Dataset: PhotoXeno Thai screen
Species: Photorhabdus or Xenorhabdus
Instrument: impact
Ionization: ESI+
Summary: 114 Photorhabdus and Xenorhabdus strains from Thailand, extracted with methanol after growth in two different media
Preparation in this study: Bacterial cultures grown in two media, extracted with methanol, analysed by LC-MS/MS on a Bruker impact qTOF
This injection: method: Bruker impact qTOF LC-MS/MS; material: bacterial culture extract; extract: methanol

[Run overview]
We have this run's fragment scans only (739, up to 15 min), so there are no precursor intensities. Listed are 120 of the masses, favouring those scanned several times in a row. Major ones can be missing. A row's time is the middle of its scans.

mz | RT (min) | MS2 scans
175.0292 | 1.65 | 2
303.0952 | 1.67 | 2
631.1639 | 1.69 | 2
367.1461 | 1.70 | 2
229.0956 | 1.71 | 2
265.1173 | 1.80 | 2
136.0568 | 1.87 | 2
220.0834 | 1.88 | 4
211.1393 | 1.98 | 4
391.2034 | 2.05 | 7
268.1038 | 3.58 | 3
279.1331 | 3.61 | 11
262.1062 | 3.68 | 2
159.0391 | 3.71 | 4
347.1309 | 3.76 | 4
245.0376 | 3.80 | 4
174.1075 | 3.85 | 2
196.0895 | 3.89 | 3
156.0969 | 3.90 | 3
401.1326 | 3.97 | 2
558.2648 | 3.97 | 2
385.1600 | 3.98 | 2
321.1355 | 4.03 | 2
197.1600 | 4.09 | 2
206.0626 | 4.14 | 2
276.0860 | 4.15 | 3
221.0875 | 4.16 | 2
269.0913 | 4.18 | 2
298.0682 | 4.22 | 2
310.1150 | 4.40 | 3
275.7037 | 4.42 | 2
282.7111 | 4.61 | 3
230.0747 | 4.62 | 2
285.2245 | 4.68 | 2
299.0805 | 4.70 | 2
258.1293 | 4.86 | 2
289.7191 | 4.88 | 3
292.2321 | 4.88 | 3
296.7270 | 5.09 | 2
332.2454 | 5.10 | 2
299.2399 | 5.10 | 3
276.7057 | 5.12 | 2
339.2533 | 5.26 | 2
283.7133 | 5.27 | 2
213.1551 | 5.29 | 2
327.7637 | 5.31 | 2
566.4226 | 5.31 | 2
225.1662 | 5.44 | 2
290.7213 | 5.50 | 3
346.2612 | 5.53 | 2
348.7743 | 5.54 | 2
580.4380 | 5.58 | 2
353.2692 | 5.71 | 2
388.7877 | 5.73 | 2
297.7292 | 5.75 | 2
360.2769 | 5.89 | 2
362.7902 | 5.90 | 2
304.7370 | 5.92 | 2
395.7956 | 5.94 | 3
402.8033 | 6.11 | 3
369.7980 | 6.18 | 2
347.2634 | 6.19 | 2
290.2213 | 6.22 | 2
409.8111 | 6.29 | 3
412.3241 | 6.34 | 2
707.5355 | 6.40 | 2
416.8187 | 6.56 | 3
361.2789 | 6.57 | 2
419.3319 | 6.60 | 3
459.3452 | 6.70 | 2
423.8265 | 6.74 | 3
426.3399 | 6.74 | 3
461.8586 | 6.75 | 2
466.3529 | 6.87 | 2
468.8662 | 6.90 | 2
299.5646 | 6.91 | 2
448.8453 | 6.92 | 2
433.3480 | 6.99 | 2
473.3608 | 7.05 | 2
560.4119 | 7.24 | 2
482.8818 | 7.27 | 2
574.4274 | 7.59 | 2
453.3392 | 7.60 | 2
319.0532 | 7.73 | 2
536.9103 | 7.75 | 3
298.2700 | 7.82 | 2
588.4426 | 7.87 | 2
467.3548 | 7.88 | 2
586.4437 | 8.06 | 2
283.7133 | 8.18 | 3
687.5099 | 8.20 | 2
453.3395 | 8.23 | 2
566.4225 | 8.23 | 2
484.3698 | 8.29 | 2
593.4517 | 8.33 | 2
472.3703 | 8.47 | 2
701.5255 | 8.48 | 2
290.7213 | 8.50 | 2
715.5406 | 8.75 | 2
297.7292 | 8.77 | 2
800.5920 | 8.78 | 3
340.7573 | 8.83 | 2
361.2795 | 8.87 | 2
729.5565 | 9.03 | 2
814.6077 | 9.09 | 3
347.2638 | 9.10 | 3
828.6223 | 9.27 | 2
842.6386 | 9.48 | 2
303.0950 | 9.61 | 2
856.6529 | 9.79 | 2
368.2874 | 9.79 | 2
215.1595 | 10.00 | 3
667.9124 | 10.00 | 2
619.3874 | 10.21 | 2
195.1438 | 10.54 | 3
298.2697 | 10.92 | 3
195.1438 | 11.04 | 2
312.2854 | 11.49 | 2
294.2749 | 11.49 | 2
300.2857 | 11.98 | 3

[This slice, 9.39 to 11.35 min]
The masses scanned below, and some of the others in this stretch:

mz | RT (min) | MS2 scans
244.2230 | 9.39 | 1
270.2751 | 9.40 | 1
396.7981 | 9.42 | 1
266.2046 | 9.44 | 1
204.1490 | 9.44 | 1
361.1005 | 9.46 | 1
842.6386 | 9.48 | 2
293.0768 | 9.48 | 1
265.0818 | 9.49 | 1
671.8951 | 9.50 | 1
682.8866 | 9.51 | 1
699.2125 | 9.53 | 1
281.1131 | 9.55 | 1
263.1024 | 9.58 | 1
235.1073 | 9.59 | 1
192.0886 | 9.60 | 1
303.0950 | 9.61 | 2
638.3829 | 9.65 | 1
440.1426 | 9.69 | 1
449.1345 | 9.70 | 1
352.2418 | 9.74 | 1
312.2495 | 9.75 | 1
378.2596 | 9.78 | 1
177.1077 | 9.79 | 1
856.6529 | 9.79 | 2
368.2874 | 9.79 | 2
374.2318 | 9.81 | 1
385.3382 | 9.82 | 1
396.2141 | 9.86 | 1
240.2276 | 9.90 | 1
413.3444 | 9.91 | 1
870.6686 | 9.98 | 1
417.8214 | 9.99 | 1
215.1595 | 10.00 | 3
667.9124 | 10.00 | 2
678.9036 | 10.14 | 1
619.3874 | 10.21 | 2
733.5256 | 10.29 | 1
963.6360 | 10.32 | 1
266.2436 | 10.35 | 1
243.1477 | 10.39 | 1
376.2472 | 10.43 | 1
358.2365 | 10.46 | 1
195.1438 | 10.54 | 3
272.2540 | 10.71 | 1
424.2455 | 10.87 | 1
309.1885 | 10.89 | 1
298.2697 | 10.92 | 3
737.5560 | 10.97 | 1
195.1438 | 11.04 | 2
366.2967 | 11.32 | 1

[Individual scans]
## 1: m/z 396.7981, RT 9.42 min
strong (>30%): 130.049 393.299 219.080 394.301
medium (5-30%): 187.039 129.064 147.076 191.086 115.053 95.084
Not annotated.

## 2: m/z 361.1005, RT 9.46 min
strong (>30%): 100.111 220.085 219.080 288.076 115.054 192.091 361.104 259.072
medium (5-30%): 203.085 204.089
C20H18NaO5+; most likely C20H18O5 as [M+Na]+. No structure assigned. Another ion of the same compound would help confirm this. Confidence 0.84.
Annotated peaks: 115.054 C9H7+; 203.085 C16H11+; 219.080 C16H11O+; 361.104 C20H18NaO5+ precursor

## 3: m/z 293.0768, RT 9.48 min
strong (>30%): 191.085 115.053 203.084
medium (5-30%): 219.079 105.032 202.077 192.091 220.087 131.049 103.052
C18H13O4+; most likely C18H12O4 as [M+H]+. No structure assigned. A better scan would help confirm this. Confidence 0.70.
Annotated peaks: 103.052 C8H7+; 105.032 C7H5O+; 115.053 C9H7+; 131.049 C9H7O+; 191.085 C15H11+; 203.084 C16H11+ loss of C2H2O4; 219.079 C16H11O+ loss of C2H2O3
Structure candidates for C18H12O4 [M+H]+, most likely first: O=C1OC(=O)C2C1C1OC2(c2ccccc2)c2ccccc21: 12%; Ralfuranone I, O=C(O)C1=C(c2ccccc2)C(=Cc2ccccc2)C(=O)O1: 10%; 3,6-diphenylcyclohexane-1,2,4,5-tetrone, O=C1C(=O)C(c2ccccc2)C(=O)C(=O)C1c1ccccc1: 3%; other: 75%

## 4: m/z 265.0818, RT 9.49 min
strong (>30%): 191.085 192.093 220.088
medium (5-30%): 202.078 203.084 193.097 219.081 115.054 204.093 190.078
C17H13O3+; most likely C17H12O3 as [M+H]+. No structure assigned. Confidence 0.85.
Annotated peaks: 115.054 C9H7+; 191.085 C15H11+ loss of C2H2O3; 203.084 C16H11+ loss of CH2O3; 219.081 C16H11O+ loss of CH2O2
Structure candidates, most likely first: Ralfuranone J, O=C1OC(O)C(c2ccccc2)=C1C(O)c1ccccc1 as [M+H-H2O]+: 5%; O=C1OC(=O)C(c2ccccc2)=C1Cc1ccccc1 as [M+H]+: 4%; 4,5-diphenylfuran-3-carboxylic acid, O=C(O)c1coc(-c2ccccc2)c1-c1ccccc1 as [M+H]+: 3%; other: 88%

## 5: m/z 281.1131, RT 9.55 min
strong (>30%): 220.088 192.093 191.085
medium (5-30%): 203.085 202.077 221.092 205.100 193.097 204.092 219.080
Candidate ion formulas, none certain: C18H17O3+ 0.26.

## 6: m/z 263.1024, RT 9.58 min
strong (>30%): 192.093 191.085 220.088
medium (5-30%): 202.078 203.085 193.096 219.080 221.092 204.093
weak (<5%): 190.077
Candidate ion formulas, none certain: C18H15O2+ 0.21.

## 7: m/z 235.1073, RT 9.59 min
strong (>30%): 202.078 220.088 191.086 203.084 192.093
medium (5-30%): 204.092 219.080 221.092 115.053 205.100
Candidate ion formulas, none certain: C9H19N2O3S+ 0.09.

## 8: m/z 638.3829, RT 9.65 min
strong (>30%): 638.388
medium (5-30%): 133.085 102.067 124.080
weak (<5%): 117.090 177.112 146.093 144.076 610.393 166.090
C33H53N5NaO6+; most likely C33H53N5O6 as [M+Na]+. No structure assigned. Another ion of the same compound would help confirm this. Confidence 0.86.
Annotated peaks: 102.067 C3H8N3O+; 117.090 C6H13O2+; 144.076 C5H10N3O2+; 610.393 C32H53N5NaO5+ loss of CO; 638.388 C33H53N5NaO6+ precursor

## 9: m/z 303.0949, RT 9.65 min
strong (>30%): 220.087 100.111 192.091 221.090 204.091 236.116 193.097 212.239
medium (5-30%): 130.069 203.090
Fragments with one fitting formula: 100.111 C6H14N+.

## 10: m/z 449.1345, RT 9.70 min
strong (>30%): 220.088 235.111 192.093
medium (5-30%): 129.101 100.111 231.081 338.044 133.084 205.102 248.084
Likely metal adduct ion. A better scan would help confirm this. Confidence 0.54.

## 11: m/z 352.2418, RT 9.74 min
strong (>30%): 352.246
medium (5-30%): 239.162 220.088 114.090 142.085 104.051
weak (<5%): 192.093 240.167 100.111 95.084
C18H35NNaO4+; most likely C18H35NO4 as [M+Na]+. No structure assigned. Confidence 0.79. Class: Carboxylic acids and derivatives. Another ion of the same compound would help confirm this.
Annotated peaks: 100.111 C6H14N+; 114.090 C6H12NO+; 352.246 C18H35NNaO4+ precursor

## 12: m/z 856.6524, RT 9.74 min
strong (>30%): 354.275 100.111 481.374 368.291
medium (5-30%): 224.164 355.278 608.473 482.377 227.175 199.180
Tentative composition C48H86N7O6+. Confidence 0.54.
Annotated peaks: 100.111 C6H14N+; 199.180 C11H23N2O+; 224.164 C13H22NO2+

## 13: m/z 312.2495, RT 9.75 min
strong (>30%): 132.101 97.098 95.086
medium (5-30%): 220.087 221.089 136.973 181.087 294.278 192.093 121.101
Tentative composition C18H34NO3+. Some main peaks are unassigned, so the spectrum may be mixed.

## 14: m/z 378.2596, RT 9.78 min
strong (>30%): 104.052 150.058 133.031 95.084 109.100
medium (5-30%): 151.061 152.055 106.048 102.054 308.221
Tentative composition C22H36NO4+. A better scan would help confirm this. Some main peaks are unassigned, so the spectrum may be mixed.

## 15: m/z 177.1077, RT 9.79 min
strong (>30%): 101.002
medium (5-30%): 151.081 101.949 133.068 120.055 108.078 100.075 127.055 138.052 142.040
Unassigned.

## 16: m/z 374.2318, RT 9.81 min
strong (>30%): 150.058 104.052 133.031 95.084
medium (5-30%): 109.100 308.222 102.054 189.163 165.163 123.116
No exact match. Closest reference: 3-hydroxytetradecanoyl cysteine, CCCCCCCCCCCC(O)CC(=O)NC(CS)C(=O)O ([M+H]+ 348.2203), shifted by +26.0157 (+C2H2). Ion C19H36NO4S+, neutral C19H35NO4S. Suggests C2H2 more (two carbons and a double bond). The link is tentative.
Annotated peaks: 95.084 C7H11+; 102.054 C4H8NO2+; 104.052 C4H10NS+; 109.100 C8H13+; 123.116 C9H15+; 133.031 C5H9O2S+; 150.058 C5H12NO2S+; 189.163 C14H21+

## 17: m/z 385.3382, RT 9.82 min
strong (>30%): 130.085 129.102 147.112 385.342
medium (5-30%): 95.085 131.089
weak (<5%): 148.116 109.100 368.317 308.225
[M+H]+ of C22H44N2O3; a weak lead is Lys-C16:0, CCCCCCCCCCCCCCCC(=O)NC(CCCCN)C(=O)O or something close to it. Confidence 0.58.
Annotated peaks: 95.085 C7H11+; 129.102 C6H13N2O+; 130.085 C6H12NO2+; 147.112 C6H15N2O2+; 385.342 C22H45N2O3+ precursor

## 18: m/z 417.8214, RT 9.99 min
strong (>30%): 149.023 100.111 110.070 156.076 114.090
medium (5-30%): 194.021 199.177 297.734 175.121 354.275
Fragments with one fitting formula: 100.111 C6H14N+.

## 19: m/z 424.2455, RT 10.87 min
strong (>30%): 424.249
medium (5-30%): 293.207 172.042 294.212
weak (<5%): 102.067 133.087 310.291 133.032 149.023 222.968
C21H39NNaO4S+; most likely C21H39NO4S as [M+Na]+. No structure assigned. Another ion of the same compound would help confirm this. Confidence 0.92.
Annotated peaks: 133.032 C5H9O2S+; 149.023 C8H5O3+; 172.042 C7H10NO2S+; 424.249 C21H39NNaO4S+ precursor

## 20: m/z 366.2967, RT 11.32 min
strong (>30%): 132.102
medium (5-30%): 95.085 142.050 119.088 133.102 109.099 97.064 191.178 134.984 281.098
The ion is C22H40NO3+. Confidence 0.97.
Annotated peaks: 95.085 C7H11+; 97.064 C6H9O+; 109.099 C8H13+; 132.102 C6H14NO2+; 133.102 C10H13+; 142.050 C6H8NO3+; 191.178 C14H23+

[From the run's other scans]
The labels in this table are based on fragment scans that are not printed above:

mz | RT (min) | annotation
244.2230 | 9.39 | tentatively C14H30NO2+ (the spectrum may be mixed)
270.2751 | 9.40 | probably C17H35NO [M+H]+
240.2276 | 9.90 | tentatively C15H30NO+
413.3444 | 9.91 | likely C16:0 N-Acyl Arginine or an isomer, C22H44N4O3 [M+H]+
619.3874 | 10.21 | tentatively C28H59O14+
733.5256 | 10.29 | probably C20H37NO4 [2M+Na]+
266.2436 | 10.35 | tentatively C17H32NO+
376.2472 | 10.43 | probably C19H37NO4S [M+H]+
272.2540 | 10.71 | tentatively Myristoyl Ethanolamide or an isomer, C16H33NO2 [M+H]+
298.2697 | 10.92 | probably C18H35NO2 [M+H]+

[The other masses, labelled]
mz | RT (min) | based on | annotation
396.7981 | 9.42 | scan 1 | not assigned
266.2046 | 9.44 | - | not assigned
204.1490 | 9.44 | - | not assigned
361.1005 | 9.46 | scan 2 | probably C20H18O5 [M+Na]+
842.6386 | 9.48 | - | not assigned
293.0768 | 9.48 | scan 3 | probably C18H12O4 [M+H]+
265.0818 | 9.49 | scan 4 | probably C17H12O3 [M+H]+
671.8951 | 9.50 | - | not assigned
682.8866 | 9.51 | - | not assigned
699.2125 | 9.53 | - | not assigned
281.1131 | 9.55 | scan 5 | not assigned
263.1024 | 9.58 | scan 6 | not assigned
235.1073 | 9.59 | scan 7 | not assigned
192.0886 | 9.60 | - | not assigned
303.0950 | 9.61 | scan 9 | not assigned
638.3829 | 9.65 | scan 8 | probably C33H53N5O6 [M+Na]+
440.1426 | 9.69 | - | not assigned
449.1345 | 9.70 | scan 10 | probably a metal adduct ion
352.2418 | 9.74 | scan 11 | probably C18H35NO4 [M+Na]+
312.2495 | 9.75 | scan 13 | tentatively C18H34NO3+ (the spectrum may be mixed)
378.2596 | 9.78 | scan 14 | tentatively C22H36NO4+ (the spectrum may be mixed)
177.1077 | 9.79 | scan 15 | not assigned
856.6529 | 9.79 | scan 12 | tentatively C48H86N7O6+
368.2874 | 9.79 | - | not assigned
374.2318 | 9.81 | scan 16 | probably C19H35NO4S [M+H]+
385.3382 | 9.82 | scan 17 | tentatively Lys-C16:0 or an isomer, C22H44N2O3 [M+H]+
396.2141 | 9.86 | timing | probably [M+Na]+ of the molecule that gives 374.2318 (C19H35NO4S)
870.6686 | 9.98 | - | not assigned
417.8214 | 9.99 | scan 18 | not assigned
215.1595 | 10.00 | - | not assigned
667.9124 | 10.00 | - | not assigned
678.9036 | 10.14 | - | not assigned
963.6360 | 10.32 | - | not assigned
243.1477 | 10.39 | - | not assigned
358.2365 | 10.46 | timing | probably [M+H-H2O]+ of the molecule that gives 376.2472 (C19H37NO4S)
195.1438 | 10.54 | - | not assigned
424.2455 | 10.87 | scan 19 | probably C21H39NO4S [M+Na]+
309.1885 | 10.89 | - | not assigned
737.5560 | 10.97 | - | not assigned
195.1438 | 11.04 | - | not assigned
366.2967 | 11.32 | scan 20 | C22H40NO3+

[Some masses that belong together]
- At 9.81 min, 2 masses probably come from one molecule, C19H35NO4S: 374.2318 [M+H]+ and 396.2141 [M+Na]+.
- At 10.43 min, 2 masses probably come from one molecule, C19H37NO4S: 376.2472 [M+H]+ and 358.2365 [M+H-H2O]+.